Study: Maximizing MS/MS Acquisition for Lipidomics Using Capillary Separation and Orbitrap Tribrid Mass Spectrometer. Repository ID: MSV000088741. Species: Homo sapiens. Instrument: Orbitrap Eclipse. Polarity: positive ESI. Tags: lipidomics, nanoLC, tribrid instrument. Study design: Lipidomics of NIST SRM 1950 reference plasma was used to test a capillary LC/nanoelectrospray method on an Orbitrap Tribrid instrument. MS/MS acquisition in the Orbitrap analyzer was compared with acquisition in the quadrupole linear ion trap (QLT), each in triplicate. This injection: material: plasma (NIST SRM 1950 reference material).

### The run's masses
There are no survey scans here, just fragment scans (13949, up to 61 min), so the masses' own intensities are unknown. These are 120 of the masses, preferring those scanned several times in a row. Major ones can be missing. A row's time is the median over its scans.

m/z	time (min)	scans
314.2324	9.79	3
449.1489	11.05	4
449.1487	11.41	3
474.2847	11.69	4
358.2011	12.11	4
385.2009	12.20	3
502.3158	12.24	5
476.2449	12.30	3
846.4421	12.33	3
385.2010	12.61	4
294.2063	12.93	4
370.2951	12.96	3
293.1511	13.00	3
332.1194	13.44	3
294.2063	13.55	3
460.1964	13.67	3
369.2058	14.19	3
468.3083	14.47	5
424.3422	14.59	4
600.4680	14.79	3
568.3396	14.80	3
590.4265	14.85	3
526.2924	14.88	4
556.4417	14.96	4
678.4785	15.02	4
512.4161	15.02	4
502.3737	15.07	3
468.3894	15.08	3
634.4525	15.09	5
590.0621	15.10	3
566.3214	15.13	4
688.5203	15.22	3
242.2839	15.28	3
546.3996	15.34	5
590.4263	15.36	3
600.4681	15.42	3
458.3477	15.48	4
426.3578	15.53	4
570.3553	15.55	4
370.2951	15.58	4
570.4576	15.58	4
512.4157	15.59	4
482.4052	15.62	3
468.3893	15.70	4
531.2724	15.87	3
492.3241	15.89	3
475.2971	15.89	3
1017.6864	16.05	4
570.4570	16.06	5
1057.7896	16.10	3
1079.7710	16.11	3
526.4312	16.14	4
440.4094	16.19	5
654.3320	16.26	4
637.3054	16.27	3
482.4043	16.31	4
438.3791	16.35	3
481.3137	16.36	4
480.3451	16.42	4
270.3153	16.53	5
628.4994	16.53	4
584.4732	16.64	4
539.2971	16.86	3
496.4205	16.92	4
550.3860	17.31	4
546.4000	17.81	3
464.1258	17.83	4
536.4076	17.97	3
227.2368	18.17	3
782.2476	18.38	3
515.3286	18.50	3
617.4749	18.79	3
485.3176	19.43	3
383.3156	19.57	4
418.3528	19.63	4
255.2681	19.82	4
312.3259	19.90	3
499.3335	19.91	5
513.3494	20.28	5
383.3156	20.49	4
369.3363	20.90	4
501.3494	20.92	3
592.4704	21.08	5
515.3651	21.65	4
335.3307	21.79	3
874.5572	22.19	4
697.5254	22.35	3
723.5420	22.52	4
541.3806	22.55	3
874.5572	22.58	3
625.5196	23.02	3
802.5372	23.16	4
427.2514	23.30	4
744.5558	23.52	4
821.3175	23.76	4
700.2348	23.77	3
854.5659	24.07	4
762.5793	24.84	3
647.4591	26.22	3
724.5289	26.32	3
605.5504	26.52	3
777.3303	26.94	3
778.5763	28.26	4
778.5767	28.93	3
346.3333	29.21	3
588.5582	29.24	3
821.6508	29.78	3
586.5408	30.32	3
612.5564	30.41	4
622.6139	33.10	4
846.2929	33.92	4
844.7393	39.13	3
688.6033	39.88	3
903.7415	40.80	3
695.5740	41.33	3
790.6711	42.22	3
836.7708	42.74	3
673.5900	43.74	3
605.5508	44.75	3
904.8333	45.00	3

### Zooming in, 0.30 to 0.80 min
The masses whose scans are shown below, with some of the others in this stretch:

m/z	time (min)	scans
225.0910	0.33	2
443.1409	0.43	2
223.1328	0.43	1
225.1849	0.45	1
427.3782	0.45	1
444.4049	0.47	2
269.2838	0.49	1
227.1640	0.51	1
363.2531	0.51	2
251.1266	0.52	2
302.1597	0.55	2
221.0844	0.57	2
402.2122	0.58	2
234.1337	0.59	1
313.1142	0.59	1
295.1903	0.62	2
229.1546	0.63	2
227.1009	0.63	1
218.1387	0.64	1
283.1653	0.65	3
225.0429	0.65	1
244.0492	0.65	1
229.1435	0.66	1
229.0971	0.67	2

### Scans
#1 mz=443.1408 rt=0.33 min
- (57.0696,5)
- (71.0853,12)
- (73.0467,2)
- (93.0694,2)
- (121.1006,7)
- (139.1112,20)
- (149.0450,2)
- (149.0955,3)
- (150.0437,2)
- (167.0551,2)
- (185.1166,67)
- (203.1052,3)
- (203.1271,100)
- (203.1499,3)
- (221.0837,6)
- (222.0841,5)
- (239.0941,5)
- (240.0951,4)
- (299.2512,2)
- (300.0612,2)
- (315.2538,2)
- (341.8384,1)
Candidate ion formulas, none certain: C17H23N4O10+ 0.66. Top candidate: [M+H]+ of C17H22N4O10. Assuming C17H23N4O10+: fragments: 203.1271 C10H19O4+, 185.1166 C10H17O3+, 139.1112 C9H15O+, 121.1006 C9H13+, 71.0853 C5H11+, 57.0696 C4H9+.

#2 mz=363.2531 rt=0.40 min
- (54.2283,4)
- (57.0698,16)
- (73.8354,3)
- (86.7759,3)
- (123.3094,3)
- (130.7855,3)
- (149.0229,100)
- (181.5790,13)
The ion is C22H35O4+.
Annotated peaks: 57.0698 = C4H9+ | 149.0229 = C8H5O3+
Candidates for C22H34O4 [M+H]+, with the chance of each: Diisoheptyl phthalate, CC(C)CCCCOC(=O)c1ccccc1C(=O)OCCCCC(C)C (0.12) | Diheptyl phthalate, CCCCCCCOC(=O)c1ccccc1C(=O)OCCCCCCC (0.11) | none of these (0.77)

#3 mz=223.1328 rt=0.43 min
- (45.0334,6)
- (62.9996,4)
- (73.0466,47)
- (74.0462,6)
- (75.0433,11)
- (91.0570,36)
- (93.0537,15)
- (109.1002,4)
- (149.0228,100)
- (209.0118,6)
Low-mass fragments fit 75.0433 C3H7O2+, 45.0334 C2H5O+.

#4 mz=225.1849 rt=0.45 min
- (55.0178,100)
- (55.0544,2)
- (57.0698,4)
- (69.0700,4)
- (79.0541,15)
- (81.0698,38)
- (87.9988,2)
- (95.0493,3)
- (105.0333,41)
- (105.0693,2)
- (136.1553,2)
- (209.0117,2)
The ion is C14H25O2+.
Annotated peaks: 55.0178 = C3H3O+ (C11H22O lost) | 79.0541 = C6H7+ (C8H18O2 lost) | 81.0698 = C6H9+ (C8H16O2 lost)

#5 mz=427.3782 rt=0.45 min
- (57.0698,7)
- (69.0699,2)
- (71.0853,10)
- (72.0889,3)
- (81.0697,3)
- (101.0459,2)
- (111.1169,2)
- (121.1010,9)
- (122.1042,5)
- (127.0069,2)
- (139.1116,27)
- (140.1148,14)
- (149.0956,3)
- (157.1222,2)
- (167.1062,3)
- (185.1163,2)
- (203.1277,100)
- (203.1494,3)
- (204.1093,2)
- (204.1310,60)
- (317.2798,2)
Ion C26H51O4+, likely [M+H]+ of C26H50O4; structure open.
Annotated peaks: 57.0698 = C4H9+ | 71.0853 = C5H11+ | 121.1010 = C9H13+ | 139.1116 = C9H15O+ | 203.1277 = C10H19O4+

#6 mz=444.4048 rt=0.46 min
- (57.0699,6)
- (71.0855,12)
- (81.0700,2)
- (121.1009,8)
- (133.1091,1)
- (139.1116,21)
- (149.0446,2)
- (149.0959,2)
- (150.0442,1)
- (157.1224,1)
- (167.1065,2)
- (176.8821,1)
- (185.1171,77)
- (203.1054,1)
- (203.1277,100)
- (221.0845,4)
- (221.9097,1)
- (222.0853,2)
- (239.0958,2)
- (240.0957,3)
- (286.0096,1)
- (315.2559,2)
Ion C26H54NO4+, likely [M+NH4]+ of C26H50O4; structure open.
Annotated peaks: 57.0699 = C4H9+ | 71.0855 = C5H11+ | 121.1009 = C9H13+ | 139.1116 = C9H15O+ | 185.1171 = C10H17O3+ | 203.1277 = C10H19O4+
Candidates for C26H50O4 [M+NH4]+, with the chance of each: bis (2ethylhexyl) sebacate, CCCCC(CC)COC(=O)CCCCCCCCC(=O)OCC(CC)CCCC (0.22) | Dioctyl sebacate, CCCCCCCCOC(=O)CCCCCCCCC(=O)OCCCCCCCC (0.08) | none of these (0.70)

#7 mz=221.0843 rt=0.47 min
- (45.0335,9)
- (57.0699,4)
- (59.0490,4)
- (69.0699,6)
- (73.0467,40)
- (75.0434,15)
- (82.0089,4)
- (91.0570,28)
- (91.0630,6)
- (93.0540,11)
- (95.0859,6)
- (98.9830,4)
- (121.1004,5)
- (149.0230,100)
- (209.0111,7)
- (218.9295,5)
Low-mass fragments fit 93.0540 C3H9O3+, 75.0434 C3H7O2+, 69.0699 C5H9+, 45.0335 C2H5O+.

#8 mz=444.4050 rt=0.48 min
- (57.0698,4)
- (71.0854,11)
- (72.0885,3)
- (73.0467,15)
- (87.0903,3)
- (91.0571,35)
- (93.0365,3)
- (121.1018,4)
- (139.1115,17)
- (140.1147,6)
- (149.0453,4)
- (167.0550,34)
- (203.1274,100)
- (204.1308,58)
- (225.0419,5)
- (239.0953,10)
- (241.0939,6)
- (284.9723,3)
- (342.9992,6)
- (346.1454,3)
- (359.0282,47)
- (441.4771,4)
[M+NH4]+ of C26H50O4; a weak lead is bis (2ethylhexyl) sebacate, CCCCC(CC)COC(=O)CCCCCCCCC(=O)OCC(CC)CCCC or something close to it. Some main peaks are unassigned, so the spectrum may be mixed.

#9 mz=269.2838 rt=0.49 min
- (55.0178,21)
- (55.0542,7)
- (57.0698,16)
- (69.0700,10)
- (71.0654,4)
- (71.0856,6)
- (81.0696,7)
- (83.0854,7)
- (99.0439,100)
Best ion formula, uncertain: C18H37O+. Some main peaks are unassigned, so the spectrum may be mixed.

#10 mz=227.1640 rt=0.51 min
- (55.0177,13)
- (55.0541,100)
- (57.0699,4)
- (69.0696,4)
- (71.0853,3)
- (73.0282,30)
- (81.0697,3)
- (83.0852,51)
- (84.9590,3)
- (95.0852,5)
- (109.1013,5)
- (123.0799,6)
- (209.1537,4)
The ion is C13H23O3+.
Annotated peaks: 55.0177 = C3H3O+ (C10H20O2 lost) | 55.0541 = C4H7+ (C9H16O3 lost) | 57.0699 = C4H9+ (C9H14O3 lost) | 69.0696 = C5H9+ (C8H14O3 lost) | 73.0282 = C3H5O2+ (C10H18O lost) | 83.0852 = C6H11+ (C7H12O3 lost) | 95.0852 = C7H11+ (C6H12O3 lost) | 109.1013 = C8H13+ (C5H10O3 lost) | 123.0799 = C8H11O+ (C5H12O2 lost) | 209.1537 = C13H21O2+ (H2O lost)

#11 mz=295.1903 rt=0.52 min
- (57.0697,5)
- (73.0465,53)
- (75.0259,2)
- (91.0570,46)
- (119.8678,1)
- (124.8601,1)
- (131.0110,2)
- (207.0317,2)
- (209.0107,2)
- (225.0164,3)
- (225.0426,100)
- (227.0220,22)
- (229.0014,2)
Reads as siloxane background ion.

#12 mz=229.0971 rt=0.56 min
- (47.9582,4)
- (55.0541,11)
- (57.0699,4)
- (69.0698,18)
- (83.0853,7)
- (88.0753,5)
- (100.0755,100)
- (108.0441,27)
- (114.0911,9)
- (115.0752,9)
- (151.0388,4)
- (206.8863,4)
Level 4: C13H13N2O2+.
Annotated peaks: 55.0541 = C4H7+ (C9H6N2O2 lost) | 69.0698 = C5H9+ (C8H4N2O2 lost) | 108.0441 = C6H6NO+ (C7H7NO lost)

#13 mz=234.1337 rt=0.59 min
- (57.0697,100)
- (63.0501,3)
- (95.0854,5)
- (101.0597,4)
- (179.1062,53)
Best ion formula, uncertain: C10H20NO5+. This scan alone may not settle the call.
Annotated peaks: 57.0697 = C4H9+ (C6H11NO5 lost) | 95.0854 = C7H11+ (C3H9NO5 lost) | 101.0597 = C5H9O2+ (C5H11NO3 lost)

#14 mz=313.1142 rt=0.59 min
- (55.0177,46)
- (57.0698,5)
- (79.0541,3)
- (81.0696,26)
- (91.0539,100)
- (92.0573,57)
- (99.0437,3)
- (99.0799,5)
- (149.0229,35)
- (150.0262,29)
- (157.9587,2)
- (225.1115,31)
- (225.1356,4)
Candidate ion formulas, none certain: C12H17N4O6+ 0.76. Top candidate: [M+H]+ of C12H16N4O6. Assuming C12H17N4O6+: peaks explained: 149.0229 C8H5O3+, 99.0799 C6H11O+, 91.0539 C7H7+, 81.0696 C6H9+, 57.0698 C4H9+, 55.0177 C3H3O+.

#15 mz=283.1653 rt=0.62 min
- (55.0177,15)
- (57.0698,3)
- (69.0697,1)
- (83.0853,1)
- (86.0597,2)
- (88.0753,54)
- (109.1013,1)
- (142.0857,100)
Best ion formula, uncertain: C14H23N2O4+.
Annotated peaks: 55.0177 = C3H3O+ | 88.0753 = C4H10NO+ (C10H13NO3 lost) | 142.0857 = C7H12NO2+ (C7H11NO2 lost)

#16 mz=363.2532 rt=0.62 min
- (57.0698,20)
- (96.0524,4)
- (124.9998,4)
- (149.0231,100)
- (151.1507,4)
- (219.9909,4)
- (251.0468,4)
Ion C22H35O4+, likely [M+H]+ of C22H34O4; structure open. Likely class: Benzene and substituted derivatives.
Annotated peaks: 57.0698 = C4H9+ | 149.0231 = C8H5O3+

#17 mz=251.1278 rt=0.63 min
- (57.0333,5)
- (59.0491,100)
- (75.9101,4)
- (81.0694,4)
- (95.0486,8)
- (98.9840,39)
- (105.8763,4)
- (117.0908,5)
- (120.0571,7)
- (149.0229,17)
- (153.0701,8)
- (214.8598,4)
Ion C14H19O4+, likely [M+H]+ of C14H18O4; structure open.
Annotated peaks: 57.0333 = C3H5O+ (C11H14O3 lost) | 59.0491 = C3H7O+ (C11H12O3 lost) | 95.0486 = C6H7O+ (C8H12O3 lost) | 117.0908 = C6H13O2+ (C8H6O2 lost) | 149.0229 = C8H5O3+ (C6H14O lost) | 153.0701 = C12H9+
Candidates for C14H18O4 [M+H]+, with the chance of each: Dipropyl phthalate, CCCOC(=O)c1ccccc1C(=O)OCCC (0.28) | CC1COC(c2ccc(C3OCC(C)O3)cc2)O1 (0.06) | ethyl 2-(4-acetylphenoxy)-2-methylpropanoate, CCOC(=O)C(C)(C)Oc1ccc(C(C)=O)cc1 (0.03) | CC(C)(O)C(=O)c1ccc(C(=O)C(C)(C)O)cc1 (0.03) | none of these (0.60)

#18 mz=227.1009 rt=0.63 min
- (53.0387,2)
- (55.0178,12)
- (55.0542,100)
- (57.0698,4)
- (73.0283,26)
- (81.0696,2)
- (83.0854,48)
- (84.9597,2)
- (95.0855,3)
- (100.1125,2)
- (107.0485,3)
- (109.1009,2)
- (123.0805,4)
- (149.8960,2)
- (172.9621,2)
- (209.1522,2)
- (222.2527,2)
Low-mass fragments fit 83.0854 C6H11+, 73.0283 C3H5O2+, 55.0542 C4H7+, 55.0178 C3H3O+.

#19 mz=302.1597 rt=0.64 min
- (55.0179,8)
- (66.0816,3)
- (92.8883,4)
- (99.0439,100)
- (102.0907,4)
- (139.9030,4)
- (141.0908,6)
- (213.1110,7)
Ion C14H24NO6+, likely [M+NH4]+ of C14H20O6; structure open.
Annotated peaks: 55.0179 = C3H3O+ | 99.0439 = C5H7O2+ | 141.0908 = C8H13O2+ (C6H11NO4 lost) | 213.1110 = C11H17O4+ (C3H7NO2 lost)

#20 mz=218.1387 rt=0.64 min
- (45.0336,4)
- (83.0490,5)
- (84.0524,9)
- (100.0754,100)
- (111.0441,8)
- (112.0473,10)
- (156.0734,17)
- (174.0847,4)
The ion is C10H20NO4+.
Annotated peaks: 83.0490 = C5H7O+ (C5H13NO3 lost) | 100.0754 = C5H10NO+ (C5H10O3 lost) | 111.0441 = C6H7O2+

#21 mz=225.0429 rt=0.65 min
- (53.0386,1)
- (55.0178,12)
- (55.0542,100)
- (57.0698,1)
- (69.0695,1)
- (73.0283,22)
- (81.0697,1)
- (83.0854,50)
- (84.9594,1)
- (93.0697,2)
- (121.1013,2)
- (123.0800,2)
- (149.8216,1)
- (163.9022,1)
Candidate ion formulas, none certain: C7H13O6S+ 0.90. Top candidate: [M+H]+ of C7H12O6S. Assuming C7H13O6S+: assigned product ions: 83.0854 C6H11+, 73.0283 C3H5O2+, 55.0542 C4H7+, 55.0178 C3H3O+.

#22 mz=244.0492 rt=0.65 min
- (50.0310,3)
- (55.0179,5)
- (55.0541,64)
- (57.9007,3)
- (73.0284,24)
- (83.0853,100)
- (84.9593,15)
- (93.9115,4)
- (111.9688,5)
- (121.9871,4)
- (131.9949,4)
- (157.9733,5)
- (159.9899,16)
Low-mass fragments fit 83.0853 C6H11+, 73.0284 C3H5O2+, 55.0541 C4H7+, 55.0179 C3H3O+.

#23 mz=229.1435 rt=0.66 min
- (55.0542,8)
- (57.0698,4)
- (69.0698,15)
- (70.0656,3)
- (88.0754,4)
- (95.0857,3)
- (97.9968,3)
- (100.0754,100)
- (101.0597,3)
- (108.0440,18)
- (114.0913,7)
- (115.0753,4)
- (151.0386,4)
Best ion formula, uncertain: C12H21O4+. This ion alone may not settle the call. Some main peaks are unassigned, so the spectrum may be mixed.

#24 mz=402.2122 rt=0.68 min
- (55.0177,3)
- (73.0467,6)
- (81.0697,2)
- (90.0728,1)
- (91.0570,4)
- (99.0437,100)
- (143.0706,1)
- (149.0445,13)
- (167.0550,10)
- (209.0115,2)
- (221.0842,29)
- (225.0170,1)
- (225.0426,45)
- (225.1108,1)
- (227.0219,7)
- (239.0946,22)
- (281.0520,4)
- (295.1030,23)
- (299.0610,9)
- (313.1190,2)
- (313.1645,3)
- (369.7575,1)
Reads as siloxane background ion.

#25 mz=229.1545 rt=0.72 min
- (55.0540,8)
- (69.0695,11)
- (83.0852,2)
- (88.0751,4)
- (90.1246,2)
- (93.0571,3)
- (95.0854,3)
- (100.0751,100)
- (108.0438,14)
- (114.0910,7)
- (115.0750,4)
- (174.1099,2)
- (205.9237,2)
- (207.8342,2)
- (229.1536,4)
Best ion formula, uncertain: C11H21N2O3+.
Annotated peaks: 55.0540 = C4H7+ (C7H14N2O3 lost) | 69.0695 = C5H9+ (C6H12N2O3 lost) | 88.0751 = C4H10NO+ (C7H11NO2 lost) | 100.0751 = C5H10NO+ (C6H11NO2 lost) | 108.0438 = C6H6NO+ | 114.0910 = C6H12NO+ (C5H9NO2 lost) | 115.0750 = C6H11O2+ (C5H10N2O lost) | 229.1536 = precursor

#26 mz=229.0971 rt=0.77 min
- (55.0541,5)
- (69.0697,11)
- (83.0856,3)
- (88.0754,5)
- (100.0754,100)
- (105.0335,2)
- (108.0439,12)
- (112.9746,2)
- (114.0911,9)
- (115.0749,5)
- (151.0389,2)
Formula only (level 4): ion C13H13N2O2+; adduct uncertain.
Annotated peaks: 55.0541 = C4H7+ (C9H6N2O2 lost) | 69.0697 = C5H9+ (C8H4N2O2 lost) | 108.0439 = C6H6NO+ (C7H7NO lost)

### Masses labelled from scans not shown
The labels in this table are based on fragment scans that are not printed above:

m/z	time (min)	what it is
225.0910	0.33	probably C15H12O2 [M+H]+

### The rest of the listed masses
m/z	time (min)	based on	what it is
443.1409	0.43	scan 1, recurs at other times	no label (perhaps background, or a peak's tail)
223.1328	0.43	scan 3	no label
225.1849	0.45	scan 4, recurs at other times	C14H25O2+ (perhaps background, or a peak's tail)
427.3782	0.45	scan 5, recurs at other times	probably C26H50O4 [M+H]+ (perhaps background, or a peak's tail)
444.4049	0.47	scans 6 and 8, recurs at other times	tentatively bis (2ethylhexyl) sebacate or an isomer, C26H50O4 [M+NH4]+ (the spectrum may be mixed), usually a lab contaminant (perhaps background, or a peak's tail)
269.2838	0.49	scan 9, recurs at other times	tentatively C18H37O+ (the spectrum may be mixed) (perhaps background, or a peak's tail)
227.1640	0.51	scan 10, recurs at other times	C13H23O3+ (perhaps background, or a peak's tail)
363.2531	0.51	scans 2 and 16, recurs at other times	probably C22H34O4 [M+H]+ (perhaps background, or a peak's tail)
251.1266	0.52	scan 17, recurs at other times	probably C14H18O4 [M+H]+ (perhaps background, or a peak's tail)
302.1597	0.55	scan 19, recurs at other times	probably C14H20O6 [M+NH4]+ (perhaps background, or a peak's tail)
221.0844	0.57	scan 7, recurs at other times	no label (perhaps background, or a peak's tail)
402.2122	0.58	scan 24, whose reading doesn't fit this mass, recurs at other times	no label (perhaps background, or a peak's tail)
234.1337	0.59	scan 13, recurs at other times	tentatively C10H20NO5+ (perhaps background, or a peak's tail)
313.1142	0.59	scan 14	no label
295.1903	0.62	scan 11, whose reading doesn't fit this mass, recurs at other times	no label (perhaps background, or a peak's tail)
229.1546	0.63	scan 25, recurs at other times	tentatively C11H21N2O3+ (perhaps background, or a peak's tail)
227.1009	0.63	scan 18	no label
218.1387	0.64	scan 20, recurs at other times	C10H20NO4+ (perhaps background, or a peak's tail)
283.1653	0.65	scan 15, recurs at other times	tentatively C14H23N2O4+ (perhaps background, or a peak's tail)
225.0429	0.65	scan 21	no label
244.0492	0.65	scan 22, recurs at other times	no label (perhaps background, or a peak's tail)
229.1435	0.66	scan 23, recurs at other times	tentatively C12H21O4+ (the spectrum may be mixed) (perhaps background, or a peak's tail)
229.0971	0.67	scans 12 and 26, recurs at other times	C13H13N2O2+ (perhaps background, or a peak's tail)